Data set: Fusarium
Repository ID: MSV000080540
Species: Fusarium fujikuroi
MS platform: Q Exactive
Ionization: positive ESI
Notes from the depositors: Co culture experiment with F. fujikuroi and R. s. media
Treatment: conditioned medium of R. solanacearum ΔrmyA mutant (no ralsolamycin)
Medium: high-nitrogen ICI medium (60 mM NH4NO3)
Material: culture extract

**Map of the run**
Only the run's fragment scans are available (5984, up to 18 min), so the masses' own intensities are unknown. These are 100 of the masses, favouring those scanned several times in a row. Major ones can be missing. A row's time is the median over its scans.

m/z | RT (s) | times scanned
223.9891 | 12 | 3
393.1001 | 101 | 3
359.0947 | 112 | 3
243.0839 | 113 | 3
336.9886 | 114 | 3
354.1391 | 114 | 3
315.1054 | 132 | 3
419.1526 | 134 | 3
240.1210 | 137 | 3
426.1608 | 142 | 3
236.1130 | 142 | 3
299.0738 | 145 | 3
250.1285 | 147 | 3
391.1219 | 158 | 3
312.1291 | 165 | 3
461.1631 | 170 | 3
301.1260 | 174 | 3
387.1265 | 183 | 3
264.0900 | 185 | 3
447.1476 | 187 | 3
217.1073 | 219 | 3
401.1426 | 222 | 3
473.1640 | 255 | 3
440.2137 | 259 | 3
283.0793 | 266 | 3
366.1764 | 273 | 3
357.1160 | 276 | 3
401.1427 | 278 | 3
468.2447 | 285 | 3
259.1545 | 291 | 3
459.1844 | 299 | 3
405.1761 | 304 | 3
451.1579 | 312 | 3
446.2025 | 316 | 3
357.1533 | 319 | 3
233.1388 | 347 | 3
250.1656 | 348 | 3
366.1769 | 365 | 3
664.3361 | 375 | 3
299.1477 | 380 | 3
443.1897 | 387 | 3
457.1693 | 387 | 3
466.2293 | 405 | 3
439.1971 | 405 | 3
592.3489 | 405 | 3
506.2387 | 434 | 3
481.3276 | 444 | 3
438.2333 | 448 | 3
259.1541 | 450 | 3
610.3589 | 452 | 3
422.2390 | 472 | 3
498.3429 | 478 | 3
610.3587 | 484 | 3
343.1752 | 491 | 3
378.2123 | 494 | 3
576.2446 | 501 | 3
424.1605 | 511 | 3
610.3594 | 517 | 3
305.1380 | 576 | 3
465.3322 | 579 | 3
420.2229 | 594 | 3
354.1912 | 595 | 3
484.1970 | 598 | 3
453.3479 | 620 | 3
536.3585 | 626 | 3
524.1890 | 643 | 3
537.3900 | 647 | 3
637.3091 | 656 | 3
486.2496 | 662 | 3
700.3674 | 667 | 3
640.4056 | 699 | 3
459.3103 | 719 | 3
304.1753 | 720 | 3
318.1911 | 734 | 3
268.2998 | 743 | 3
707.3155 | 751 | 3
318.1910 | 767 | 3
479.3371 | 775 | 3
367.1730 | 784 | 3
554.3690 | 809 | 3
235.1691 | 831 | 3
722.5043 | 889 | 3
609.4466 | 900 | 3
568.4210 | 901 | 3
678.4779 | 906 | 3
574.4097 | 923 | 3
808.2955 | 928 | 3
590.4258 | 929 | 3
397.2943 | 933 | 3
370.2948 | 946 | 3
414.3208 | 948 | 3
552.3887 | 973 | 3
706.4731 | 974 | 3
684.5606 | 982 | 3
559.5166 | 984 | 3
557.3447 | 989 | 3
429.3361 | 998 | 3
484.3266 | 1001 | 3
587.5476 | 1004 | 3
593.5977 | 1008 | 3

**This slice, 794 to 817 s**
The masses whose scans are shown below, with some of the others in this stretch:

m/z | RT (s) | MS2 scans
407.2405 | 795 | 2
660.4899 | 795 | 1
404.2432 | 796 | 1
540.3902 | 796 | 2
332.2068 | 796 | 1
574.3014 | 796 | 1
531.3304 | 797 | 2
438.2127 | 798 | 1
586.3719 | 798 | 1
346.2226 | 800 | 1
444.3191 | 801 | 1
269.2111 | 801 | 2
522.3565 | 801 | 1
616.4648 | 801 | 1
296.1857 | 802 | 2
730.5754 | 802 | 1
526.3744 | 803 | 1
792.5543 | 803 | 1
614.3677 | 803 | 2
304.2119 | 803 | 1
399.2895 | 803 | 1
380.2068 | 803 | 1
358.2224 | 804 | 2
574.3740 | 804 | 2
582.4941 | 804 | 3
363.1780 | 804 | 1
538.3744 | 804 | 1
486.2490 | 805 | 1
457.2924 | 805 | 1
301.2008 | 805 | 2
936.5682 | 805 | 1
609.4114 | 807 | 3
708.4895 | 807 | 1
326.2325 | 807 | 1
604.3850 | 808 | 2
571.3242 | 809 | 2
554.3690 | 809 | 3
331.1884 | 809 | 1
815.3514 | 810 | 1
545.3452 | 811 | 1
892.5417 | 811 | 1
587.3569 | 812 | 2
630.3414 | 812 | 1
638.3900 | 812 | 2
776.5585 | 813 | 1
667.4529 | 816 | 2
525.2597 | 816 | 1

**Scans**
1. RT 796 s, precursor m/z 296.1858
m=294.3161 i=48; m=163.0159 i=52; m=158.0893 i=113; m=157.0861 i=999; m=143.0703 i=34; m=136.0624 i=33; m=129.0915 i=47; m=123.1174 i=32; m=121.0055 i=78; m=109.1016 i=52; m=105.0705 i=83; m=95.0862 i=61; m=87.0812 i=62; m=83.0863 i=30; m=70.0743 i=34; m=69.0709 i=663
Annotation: Ion C16H26NO4+, likely [M+NH4]+ of C16H22O4; structure open.
Assigned peaks:
  69.0709 = C5H9+
  87.0812 = C5H11O+
  95.0862 = C7H11+
  105.0705 = C8H9+
  109.1016 = C8H13+
  129.0915 = C7H13O2+
  157.0861 = C8H13O3+

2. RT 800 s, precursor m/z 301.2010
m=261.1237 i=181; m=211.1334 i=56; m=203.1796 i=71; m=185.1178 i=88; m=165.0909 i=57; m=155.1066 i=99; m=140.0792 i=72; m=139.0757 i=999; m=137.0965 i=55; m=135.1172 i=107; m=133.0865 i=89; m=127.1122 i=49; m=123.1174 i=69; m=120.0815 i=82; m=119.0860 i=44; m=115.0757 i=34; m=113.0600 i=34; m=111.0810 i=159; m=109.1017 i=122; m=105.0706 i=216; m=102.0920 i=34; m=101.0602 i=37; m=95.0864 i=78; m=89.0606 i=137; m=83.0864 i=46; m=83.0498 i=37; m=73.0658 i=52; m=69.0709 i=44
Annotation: The ion is C16H29O5+.
Assigned peaks:
  69.0709 = C5H9+
  73.0658 = C4H9O+
  83.0864 = C6H11+
  89.0606 = C4H9O2+
  95.0864 = C7H11+
  105.0706 = C8H9+
  109.1017 = C8H13+
  111.0810 = C7H11O+
  119.0860 = C9H11+
  123.1174 = C9H15+
  127.1122 = C8H15O+
  133.0865 = C6H13O3+
  135.1172 = C10H15+
  137.0965 = C9H13O+
  139.0757 = C8H11O2+
  155.1066 = C9H15O2+
  165.0909 = C10H13O2+
  185.1178 = C10H17O3+
  203.1796 = C15H23+
  211.1334 = C12H19O3+ (loss of C4H10O2)

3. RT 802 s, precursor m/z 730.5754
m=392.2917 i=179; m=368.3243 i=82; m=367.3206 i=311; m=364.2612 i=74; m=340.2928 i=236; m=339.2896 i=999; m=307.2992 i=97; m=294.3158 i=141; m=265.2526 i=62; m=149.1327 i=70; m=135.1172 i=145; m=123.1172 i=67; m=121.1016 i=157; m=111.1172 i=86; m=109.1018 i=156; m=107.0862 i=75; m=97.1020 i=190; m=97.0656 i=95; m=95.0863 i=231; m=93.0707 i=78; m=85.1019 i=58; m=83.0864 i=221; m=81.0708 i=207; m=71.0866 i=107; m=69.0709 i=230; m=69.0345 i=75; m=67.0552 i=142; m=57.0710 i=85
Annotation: The ion is C41H81NO7P+. Likely class: Glycerophospholipids.
Assigned peaks:
  57.0710 = C4H9+
  67.0552 = C5H7+
  69.0345 = C4H5O+
  69.0709 = C5H9+
  71.0866 = C5H11+
  81.0708 = C6H9+
  83.0864 = C6H11+
  85.1019 = C6H13+
  93.0707 = C7H9+
  95.0863 = C7H11+
  97.0656 = C6H9O+
  97.1020 = C7H13+
  107.0862 = C8H11+
  109.1018 = C8H13+
  111.1172 = C8H15+
  121.1016 = C9H13+
  123.1172 = C9H15+
  135.1172 = C10H15+
  149.1327 = C11H17+
  265.2526 = C18H33O+
  294.3158 = C20H40N+
  307.2992 = C21H39O+
  339.2896 = C21H39O3+
  364.2612 = C18H39NO4P+
  367.3206 = C23H43O3+
  392.2917 = C20H43NO4P+

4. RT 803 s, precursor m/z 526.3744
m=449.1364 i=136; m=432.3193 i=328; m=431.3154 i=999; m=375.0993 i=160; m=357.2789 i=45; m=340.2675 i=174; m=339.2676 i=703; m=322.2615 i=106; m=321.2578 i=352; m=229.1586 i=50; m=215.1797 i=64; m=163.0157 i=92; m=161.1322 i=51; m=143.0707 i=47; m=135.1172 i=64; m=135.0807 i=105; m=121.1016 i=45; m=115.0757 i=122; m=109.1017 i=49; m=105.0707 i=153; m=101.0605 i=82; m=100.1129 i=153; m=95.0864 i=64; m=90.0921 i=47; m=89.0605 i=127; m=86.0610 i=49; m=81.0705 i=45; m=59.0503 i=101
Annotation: Best ion formula, uncertain: C29H52NO7+. Another ion of the same compound would help confirm this.

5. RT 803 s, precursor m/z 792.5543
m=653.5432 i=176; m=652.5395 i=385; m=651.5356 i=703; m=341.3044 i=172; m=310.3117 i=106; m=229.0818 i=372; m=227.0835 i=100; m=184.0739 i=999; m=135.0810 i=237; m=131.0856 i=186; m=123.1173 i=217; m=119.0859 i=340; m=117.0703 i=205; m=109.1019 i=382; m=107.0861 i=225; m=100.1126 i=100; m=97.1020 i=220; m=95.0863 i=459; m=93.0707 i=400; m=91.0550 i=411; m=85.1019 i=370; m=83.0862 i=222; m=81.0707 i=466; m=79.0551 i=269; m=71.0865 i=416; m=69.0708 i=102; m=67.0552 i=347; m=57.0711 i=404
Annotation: The ion is C45H79NO8P+. Likely class: Glycerophospholipids.
Assigned peaks:
  57.0711 = C4H9+
  67.0552 = C5H7+
  69.0708 = C5H9+
  71.0865 = C5H11+
  79.0551 = C6H7+
  81.0707 = C6H9+
  83.0862 = C6H11+
  85.1019 = C6H13+
  91.0550 = C7H7+
  93.0707 = C7H9+
  95.0863 = C7H11+
  97.1020 = C7H13+
  100.1126 = C6H14N+
  107.0861 = C8H11+
  109.1019 = C8H13+
  117.0703 = C9H9+
  119.0859 = C9H11+
  123.1173 = C9H15+
  131.0856 = C10H11+
  135.0810 = C9H11O+
  184.0739 = C5H15NO4P+
  227.0835 = C11H16O3P+
  310.3117 = C20H40NO+
  341.3044 = C21H41O3+

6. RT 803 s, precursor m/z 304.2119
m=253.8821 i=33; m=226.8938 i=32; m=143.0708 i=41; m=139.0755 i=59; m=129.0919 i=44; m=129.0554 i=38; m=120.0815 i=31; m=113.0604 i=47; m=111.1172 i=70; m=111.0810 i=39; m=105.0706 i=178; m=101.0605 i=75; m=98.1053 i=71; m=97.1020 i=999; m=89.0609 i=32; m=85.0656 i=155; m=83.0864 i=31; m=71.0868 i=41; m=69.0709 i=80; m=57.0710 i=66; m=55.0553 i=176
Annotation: Ion C15H30NO5+, likely [M+NH4]+ of C15H26O5; structure open.
Assigned peaks:
  55.0553 = C4H7+
  57.0710 = C4H9+
  69.0709 = C5H9+
  71.0868 = C5H11+
  85.0656 = C5H9O+
  97.1020 = C7H13+
  101.0605 = C5H9O2+
  105.0706 = C8H9+
  111.1172 = C8H15+
  113.0604 = C6H9O2+
  129.0919 = C7H13O2+
  139.0755 = C8H11O2+

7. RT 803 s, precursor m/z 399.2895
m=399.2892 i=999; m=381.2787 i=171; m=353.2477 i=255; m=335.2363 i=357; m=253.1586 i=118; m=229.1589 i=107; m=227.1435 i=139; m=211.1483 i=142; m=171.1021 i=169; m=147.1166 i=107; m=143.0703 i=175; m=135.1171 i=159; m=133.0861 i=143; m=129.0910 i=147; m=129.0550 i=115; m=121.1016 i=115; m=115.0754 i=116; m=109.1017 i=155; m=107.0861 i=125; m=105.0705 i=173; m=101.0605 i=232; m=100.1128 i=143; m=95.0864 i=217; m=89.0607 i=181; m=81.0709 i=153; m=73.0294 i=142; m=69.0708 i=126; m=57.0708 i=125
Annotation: Best ion formula, uncertain: C26H39O3+.
Assigned peaks:
  57.0708 = C4H9+
  69.0708 = C5H9+
  73.0294 = C3H5O2+
  81.0709 = C6H9+
  95.0864 = C7H11+
  101.0605 = C5H9O2+
  105.0705 = C8H9+
  107.0861 = C8H11+
  109.1017 = C8H13+
  115.0754 = C6H11O2+
  121.1016 = C9H13+
  129.0550 = C6H9O3+
  129.0910 = C7H13O2+
  135.1171 = C10H15+
  147.1166 = C11H15+
  171.1021 = C9H15O3+
  211.1483 = C16H19+
  227.1435 = C16H19O+
  229.1589 = C16H21O+
  253.1586 = C18H21O+
  335.2363 = C24H31O+
  353.2477 = C24H33O2+ (loss of C2H6O)
  381.2787 = C26H37O2+ (loss of H2O)
  399.2892 = C26H39O3+ precursor

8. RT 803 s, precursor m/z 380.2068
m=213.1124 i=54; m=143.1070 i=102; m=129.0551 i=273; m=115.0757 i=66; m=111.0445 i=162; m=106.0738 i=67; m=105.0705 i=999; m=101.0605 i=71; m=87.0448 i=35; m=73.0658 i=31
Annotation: Ion C20H30NO6+, likely [M+NH4]+ of C20H26O6; structure open.
Assigned peaks:
  101.0605 = C5H9O2+
  105.0705 = C8H9+
  111.0445 = C6H7O2+
  115.0757 = C6H11O2+
  129.0551 = C6H9O3+
  143.1070 = C8H15O2+
  213.1124 = C11H17O4+

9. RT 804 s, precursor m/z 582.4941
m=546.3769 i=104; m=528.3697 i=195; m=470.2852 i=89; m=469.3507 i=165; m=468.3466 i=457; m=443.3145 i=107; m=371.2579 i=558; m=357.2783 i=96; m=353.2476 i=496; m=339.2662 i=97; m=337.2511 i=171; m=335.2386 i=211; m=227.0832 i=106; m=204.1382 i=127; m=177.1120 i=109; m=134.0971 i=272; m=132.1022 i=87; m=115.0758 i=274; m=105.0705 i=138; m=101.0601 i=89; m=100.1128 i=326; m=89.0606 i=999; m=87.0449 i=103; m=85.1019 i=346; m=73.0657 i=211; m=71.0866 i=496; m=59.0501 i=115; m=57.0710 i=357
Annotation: The ion is C31H68NO8+. Likely class: Organooxygen compounds.
Assigned peaks:
  57.0710 = C4H9+
  59.0501 = C3H7O+
  71.0866 = C5H11+
  73.0657 = C4H9O+
  85.1019 = C6H13+
  87.0449 = C4H7O2+
  101.0601 = C5H9O2+
  105.0705 = C8H9+
  115.0758 = C6H11O2+
  204.1382 = C13H18NO+

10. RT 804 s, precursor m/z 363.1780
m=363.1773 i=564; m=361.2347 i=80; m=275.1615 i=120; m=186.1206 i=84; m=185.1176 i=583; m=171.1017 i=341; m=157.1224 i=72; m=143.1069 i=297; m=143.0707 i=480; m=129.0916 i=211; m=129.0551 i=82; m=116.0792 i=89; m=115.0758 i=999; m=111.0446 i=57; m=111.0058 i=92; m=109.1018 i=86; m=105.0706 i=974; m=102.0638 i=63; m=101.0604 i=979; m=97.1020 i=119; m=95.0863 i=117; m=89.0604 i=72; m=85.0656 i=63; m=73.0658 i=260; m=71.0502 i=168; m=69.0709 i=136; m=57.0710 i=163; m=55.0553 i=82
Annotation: Appears at about the same time as scan 8, and together they fit one molecule, C20H26O6, as [M+NH4]+ there and [M+H]+ here. From this scan alone: Ion C18H28NaO6+, likely [M+Na]+ of C18H28O6; structure open.
Assigned peaks:
  55.0553 = C4H7+
  57.0710 = C4H9+
  69.0709 = C5H9+
  71.0502 = C4H7O+
  73.0658 = C4H9O+
  85.0656 = C5H9O+
  89.0604 = C4H9O2+
  95.0863 = C7H11+
  97.1020 = C7H13+
  101.0604 = C5H9O2+
  105.0706 = C8H9+
  109.1018 = C8H13+
  111.0058 = C3H4NaO3+
  111.0446 = C6H7O2+
  115.0758 = C6H11O2+
  129.0551 = C6H9O3+
  129.0916 = C7H13O2+
  143.1069 = C8H15O2+
  157.1224 = C9H17O2+
  171.1017 = C9H15O3+
  185.1176 = C10H17O3+
  275.1615 = C15H24NaO3+ (loss of C3H4O3)
  363.1773 = C18H28NaO6+ precursor

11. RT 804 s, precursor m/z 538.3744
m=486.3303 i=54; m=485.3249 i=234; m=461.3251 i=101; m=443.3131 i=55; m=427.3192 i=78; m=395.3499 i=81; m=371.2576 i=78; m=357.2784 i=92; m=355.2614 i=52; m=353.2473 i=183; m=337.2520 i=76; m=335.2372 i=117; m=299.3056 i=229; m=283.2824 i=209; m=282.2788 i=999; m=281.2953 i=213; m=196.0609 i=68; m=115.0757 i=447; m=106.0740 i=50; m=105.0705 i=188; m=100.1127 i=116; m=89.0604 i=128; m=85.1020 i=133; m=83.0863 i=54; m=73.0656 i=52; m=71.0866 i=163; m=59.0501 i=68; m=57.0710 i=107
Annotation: Best ion formula, uncertain: C30H52NO7+.
Assigned peaks:
  57.0710 = C4H9+
  59.0501 = C3H7O+
  71.0866 = C5H11+
  73.0656 = C4H9O+
  83.0863 = C6H11+
  85.1020 = C6H13+
  105.0705 = C8H9+
  115.0757 = C6H11O2+
  196.0609 = C9H10NO4+
  282.2788 = C18H36NO+
  357.2784 = C24H37O2+
  461.3251 = C28H45O5+ (loss of C2H7NO2)

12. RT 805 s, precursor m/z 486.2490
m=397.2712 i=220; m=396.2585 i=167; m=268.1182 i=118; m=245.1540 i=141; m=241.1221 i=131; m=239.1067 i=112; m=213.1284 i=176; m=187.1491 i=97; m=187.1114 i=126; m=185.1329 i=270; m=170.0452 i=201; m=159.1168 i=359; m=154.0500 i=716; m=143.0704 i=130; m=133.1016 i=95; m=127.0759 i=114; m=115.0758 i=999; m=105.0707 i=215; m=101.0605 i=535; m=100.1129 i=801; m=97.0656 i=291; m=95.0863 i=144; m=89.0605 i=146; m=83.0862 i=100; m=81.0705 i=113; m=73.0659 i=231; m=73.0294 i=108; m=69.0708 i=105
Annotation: Ion C27H36NO7+, likely [M+H]+ of C27H35NO7; structure open.
Assigned peaks:
  69.0708 = C5H9+
  73.0294 = C3H5O2+
  73.0659 = C4H9O+
  81.0705 = C6H9+
  83.0862 = C6H11+
  95.0863 = C7H11+
  97.0656 = C6H9O+
  100.1129 = C6H14N+
  101.0605 = C5H9O2+
  105.0707 = C8H9+
  115.0758 = C6H11O2+
  127.0759 = C7H11O2+
  133.1016 = C10H13+
  154.0500 = C7H8NO3+
  159.1168 = C12H15+
  170.0452 = C7H8NO4+
  185.1329 = C14H17+
  187.1114 = C13H15O+
  187.1491 = C14H19+
  213.1284 = C15H17O+
  239.1067 = C16H15O2+
  241.1221 = C16H17O2+
  245.1540 = C16H21O2+
  268.1182 = C13H18NO5+

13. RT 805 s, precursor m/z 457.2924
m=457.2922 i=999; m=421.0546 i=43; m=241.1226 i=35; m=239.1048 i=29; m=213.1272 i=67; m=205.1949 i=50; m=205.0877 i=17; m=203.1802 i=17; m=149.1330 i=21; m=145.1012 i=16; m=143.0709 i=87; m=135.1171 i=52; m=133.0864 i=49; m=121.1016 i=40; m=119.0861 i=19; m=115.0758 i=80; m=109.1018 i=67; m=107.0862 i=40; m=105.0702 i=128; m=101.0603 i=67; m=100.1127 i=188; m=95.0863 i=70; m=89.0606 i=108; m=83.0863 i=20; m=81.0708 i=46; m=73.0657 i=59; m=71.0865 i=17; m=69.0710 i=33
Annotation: Ion C26H42NaO5+, likely [M+Na]+ of C26H42O5; structure open. Likely class: Steroids and steroid derivatives. Another ion of the same compound would help confirm this.
Assigned peaks:
  69.0710 = C5H9+
  71.0865 = C5H11+
  73.0657 = C4H9O+
  81.0708 = C6H9+
  83.0863 = C6H11+
  95.0863 = C7H11+
  101.0603 = C5H9O2+
  105.0702 = C8H9+
  107.0862 = C8H11+
  109.1018 = C8H13+
  115.0758 = C6H11O2+
  119.0861 = C9H11+
  121.1016 = C9H13+
  135.1171 = C10H15+
  145.1012 = C11H13+
  149.1330 = C11H17+
  203.1802 = C15H23+
  205.0877 = C12H13O3+
  205.1949 = C15H25+
  239.1048 = C14H16NaO2+
  241.1226 = C16H17O2+
  457.2922 = C26H42NaO5+ precursor

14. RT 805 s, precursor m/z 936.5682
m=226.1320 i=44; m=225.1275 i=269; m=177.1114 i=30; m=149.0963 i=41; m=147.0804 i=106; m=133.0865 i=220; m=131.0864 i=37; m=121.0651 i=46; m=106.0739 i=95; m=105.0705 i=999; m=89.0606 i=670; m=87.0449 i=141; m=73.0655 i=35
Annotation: Best ion formula, uncertain: C50H82NO15+.
Assigned peaks:
  87.0449 = C4H7O2+
  89.0606 = C4H9O2+
  105.0705 = C8H9+
  121.0651 = C8H9O+
  133.0865 = C6H13O3+
  147.0804 = C10H11O+
  149.0963 = C10H13O+
  225.1275 = C16H17O+

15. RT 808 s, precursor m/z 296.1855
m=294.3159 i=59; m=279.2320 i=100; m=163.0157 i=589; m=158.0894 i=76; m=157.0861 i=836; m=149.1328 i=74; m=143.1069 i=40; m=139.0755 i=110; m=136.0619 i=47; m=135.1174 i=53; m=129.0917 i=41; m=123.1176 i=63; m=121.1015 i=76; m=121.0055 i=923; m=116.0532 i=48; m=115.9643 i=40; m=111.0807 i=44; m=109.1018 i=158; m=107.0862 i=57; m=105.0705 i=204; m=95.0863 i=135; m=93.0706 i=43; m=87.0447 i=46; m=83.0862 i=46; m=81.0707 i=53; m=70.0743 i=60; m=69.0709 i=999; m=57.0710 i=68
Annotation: Ion C16H26NO4+, likely [M+NH4]+ of C16H22O4; structure open.
Assigned peaks:
  57.0710 = C4H9+
  69.0709 = C5H9+
  81.0707 = C6H9+
  83.0862 = C6H11+
  87.0447 = C4H7O2+
  93.0706 = C7H9+
  95.0863 = C7H11+
  105.0705 = C8H9+
  107.0862 = C8H11+
  109.1018 = C8H13+
  111.0807 = C7H11O+
  121.1015 = C9H13+
  123.1176 = C9H15+
  129.0917 = C7H13O2+
  135.1174 = C10H15+
  139.0755 = C8H11O2+
  143.1069 = C8H15O2+
  149.1328 = C11H17+
  157.0861 = C8H13O3+

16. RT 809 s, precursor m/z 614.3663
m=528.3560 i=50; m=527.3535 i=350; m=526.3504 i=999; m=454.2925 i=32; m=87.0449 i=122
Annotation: Ion C33H53NNaO8+, likely [M+Na]+ of C33H53NO8; structure open. Another ion of the same compound would help confirm this.
Assigned peaks:
  87.0449 = C4H7O2+
  526.3504 = C30H49NNaO5+ (loss of C3H4O3)

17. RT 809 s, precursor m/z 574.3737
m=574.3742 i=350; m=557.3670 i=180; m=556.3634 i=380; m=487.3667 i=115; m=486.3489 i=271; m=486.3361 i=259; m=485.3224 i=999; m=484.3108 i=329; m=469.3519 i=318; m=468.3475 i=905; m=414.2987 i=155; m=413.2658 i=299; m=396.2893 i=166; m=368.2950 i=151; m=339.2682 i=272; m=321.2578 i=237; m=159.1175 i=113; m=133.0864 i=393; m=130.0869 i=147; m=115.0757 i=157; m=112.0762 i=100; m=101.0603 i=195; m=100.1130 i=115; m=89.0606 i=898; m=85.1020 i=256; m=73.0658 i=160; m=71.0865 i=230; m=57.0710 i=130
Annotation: Best ion formula, uncertain: C33H52NO7+. A better scan would help confirm this.
Assigned peaks:
  57.0710 = C4H9+
  71.0865 = C5H11+
  73.0658 = C4H9O+
  85.1020 = C6H13+
  100.1130 = C6H14N+
  101.0603 = C5H9O2+
  112.0762 = C6H10NO+
  115.0757 = C6H11O2+
  130.0869 = C6H12NO2+
  159.1175 = C12H15+
  321.2578 = C24H33+
  339.2682 = C24H35O+
  368.2950 = C25H38NO+
  396.2893 = C26H38NO2+
  468.3475 = C30H46NO3+
  484.3108 = C29H42NO5+ (loss of C4H10O2)
  556.3634 = C33H50NO6+ (loss of H2O)
  574.3742 = C33H52NO7+ precursor

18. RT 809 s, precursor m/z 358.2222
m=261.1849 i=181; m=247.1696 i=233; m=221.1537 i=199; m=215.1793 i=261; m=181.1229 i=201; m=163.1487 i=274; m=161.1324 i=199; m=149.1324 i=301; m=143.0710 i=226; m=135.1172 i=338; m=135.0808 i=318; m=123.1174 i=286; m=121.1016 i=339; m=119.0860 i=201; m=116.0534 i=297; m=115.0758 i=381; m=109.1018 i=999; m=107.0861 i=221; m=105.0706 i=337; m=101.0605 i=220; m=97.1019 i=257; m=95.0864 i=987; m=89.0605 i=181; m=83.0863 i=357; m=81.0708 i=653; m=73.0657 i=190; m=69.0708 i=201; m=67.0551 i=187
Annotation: Ion C18H32NO6+, likely [M+NH4]+ of C18H28O6; structure open.
Assigned peaks:
  67.0551 = C5H7+
  69.0708 = C5H9+
  73.0657 = C4H9O+
  81.0708 = C6H9+
  83.0863 = C6H11+
  89.0605 = C4H9O2+
  95.0864 = C7H11+
  97.1019 = C7H13+
  101.0605 = C5H9O2+
  105.0706 = C8H9+
  107.0861 = C8H11+
  109.1018 = C8H13+
  115.0758 = C6H11O2+
  119.0860 = C9H11+
  121.1016 = C9H13+
  123.1174 = C9H15+
  135.0808 = C9H11O+
  135.1172 = C10H15+
  149.1324 = C11H17+
  161.1324 = C12H17+
  163.1487 = C12H19+
  181.1229 = C11H17O2+
  215.1793 = C16H23+
  221.1537 = C14H21O2+
  247.1696 = C16H23O2+
  261.1849 = C17H25O2+

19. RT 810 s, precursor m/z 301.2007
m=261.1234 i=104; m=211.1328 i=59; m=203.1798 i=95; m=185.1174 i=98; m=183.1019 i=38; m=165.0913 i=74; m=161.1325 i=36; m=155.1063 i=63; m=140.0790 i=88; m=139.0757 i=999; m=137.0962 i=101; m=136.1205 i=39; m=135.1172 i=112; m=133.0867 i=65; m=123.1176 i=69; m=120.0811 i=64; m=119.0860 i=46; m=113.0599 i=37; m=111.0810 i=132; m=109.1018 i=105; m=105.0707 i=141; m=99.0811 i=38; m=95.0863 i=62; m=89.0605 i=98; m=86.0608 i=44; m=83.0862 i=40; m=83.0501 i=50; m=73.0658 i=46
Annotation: The ion is C16H29O5+.
Assigned peaks:
  73.0658 = C4H9O+
  83.0501 = C5H7O+
  89.0605 = C4H9O2+
  95.0863 = C7H11+
  105.0707 = C8H9+
  109.1018 = C8H13+
  111.0810 = C7H11O+
  119.0860 = C9H11+
  123.1176 = C9H15+
  133.0867 = C6H13O3+
  135.1172 = C10H15+
  137.0962 = C9H13O+
  139.0757 = C8H11O2+
  155.1063 = C9H15O2+
  165.0913 = C10H13O2+
  185.1174 = C10H17O3+
  203.1798 = C15H23+
  211.1328 = C12H19O3+ (loss of C4H10O2)

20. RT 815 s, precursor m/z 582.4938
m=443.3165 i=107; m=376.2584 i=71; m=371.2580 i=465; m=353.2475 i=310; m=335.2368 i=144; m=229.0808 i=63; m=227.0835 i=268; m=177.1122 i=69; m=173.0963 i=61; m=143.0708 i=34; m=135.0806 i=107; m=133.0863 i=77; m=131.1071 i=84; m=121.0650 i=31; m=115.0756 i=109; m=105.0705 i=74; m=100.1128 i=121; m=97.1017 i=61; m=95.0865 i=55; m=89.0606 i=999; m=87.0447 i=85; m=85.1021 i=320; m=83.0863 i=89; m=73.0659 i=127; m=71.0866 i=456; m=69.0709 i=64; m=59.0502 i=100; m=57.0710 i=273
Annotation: [M+NH4]+ of C31H64O8; a weak lead is CCCCCCCCCCCCCCCCCOCCOCCOCCOCCOCCOCCOCCO or something close to it. Likely class: Organooxygen compounds.
Assigned peaks:
  57.0710 = C4H9+
  59.0502 = C3H7O+
  69.0709 = C5H9+
  71.0866 = C5H11+
  73.0659 = C4H9O+
  83.0863 = C6H11+
  85.1021 = C6H13+
  87.0447 = C4H7O2+
  95.0865 = C7H11+
  97.1017 = C7H13+
  105.0705 = C8H9+
  115.0756 = C6H11O2+
  131.1071 = C7H15O2+
  135.0806 = C9H11O+
  173.0963 = C12H13O+

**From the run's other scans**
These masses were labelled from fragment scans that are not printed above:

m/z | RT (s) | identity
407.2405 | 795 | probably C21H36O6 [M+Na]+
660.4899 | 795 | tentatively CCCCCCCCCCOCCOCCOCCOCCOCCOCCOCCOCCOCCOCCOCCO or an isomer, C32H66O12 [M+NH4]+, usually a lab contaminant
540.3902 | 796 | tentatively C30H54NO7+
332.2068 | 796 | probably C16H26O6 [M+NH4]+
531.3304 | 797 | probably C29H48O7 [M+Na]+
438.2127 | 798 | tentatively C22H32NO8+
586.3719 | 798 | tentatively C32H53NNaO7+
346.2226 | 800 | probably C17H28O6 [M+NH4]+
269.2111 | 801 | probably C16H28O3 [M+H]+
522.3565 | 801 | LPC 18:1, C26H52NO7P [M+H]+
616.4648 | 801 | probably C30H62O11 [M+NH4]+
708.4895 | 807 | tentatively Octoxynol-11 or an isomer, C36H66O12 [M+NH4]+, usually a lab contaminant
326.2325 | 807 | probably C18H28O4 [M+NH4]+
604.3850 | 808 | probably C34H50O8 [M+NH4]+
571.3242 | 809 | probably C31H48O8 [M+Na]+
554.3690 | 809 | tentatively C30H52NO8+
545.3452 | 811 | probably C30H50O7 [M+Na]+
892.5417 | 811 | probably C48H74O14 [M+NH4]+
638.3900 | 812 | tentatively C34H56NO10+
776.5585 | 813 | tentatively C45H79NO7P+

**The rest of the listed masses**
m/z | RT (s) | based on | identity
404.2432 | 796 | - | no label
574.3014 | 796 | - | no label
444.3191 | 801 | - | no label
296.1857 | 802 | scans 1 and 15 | probably C16H22O4 [M+NH4]+
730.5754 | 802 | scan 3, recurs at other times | C41H81NO7P+ (perhaps background, or a peak's tail)
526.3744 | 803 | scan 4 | tentatively C29H52NO7+
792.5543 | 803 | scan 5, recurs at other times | C45H79NO8P+ (perhaps background, or a peak's tail)
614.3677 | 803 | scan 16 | probably C33H53NO8 [M+Na]+
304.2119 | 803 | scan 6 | probably C15H26O5 [M+NH4]+
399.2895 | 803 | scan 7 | tentatively C26H39O3+
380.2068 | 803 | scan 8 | probably C20H26O6 [M+NH4]+
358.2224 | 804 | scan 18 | probably C18H28O6 [M+NH4]+
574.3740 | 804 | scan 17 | tentatively C33H52NO7+
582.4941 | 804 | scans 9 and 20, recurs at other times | tentatively CCCCCCCCCCCCCCCCCOCCOCCOCCOCCOCCOCCOCCO or an isomer, C31H64O8 [M+NH4]+, usually a lab contaminant (perhaps background, or a peak's tail)
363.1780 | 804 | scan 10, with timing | probably [M+Na]+ of the molecule that gives 358.2224 (C18H28O6)
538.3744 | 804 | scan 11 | tentatively C30H52NO7+
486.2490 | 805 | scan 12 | probably C27H35NO7 [M+H]+
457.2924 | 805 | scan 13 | probably C26H42O5 [M+Na]+
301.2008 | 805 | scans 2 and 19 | C16H29O5+
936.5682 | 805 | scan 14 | tentatively C50H82NO15+
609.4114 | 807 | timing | probably [M+NH4]+ of the molecule that gives 614.3677 (C33H53NO8)
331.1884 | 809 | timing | probably [M+Na]+ of the molecule that gives 326.2325 (C18H28O4)
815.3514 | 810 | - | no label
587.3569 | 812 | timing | probably [M+H]+ of the molecule that gives 604.3850 (C34H50O8)
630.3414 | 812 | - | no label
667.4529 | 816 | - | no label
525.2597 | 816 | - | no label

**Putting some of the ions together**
- At 803 s, 2 masses probably come from one molecule, C33H53NO8: 614.3677 [M+Na]+ and 609.4114 [M+NH4]+.
- At 804 s, 2 masses probably come from one molecule, C18H28O6: 358.2224 [M+NH4]+ and 363.1780 [M+Na]+.
- At 807 s, 2 masses probably come from one molecule, C18H28O4: 326.2325 [M+NH4]+ and 331.1884 [M+Na]+.
- At 808 s, 2 masses probably come from one molecule, C34H50O8: 604.3850 [M+NH4]+ and 587.3569 [M+H]+.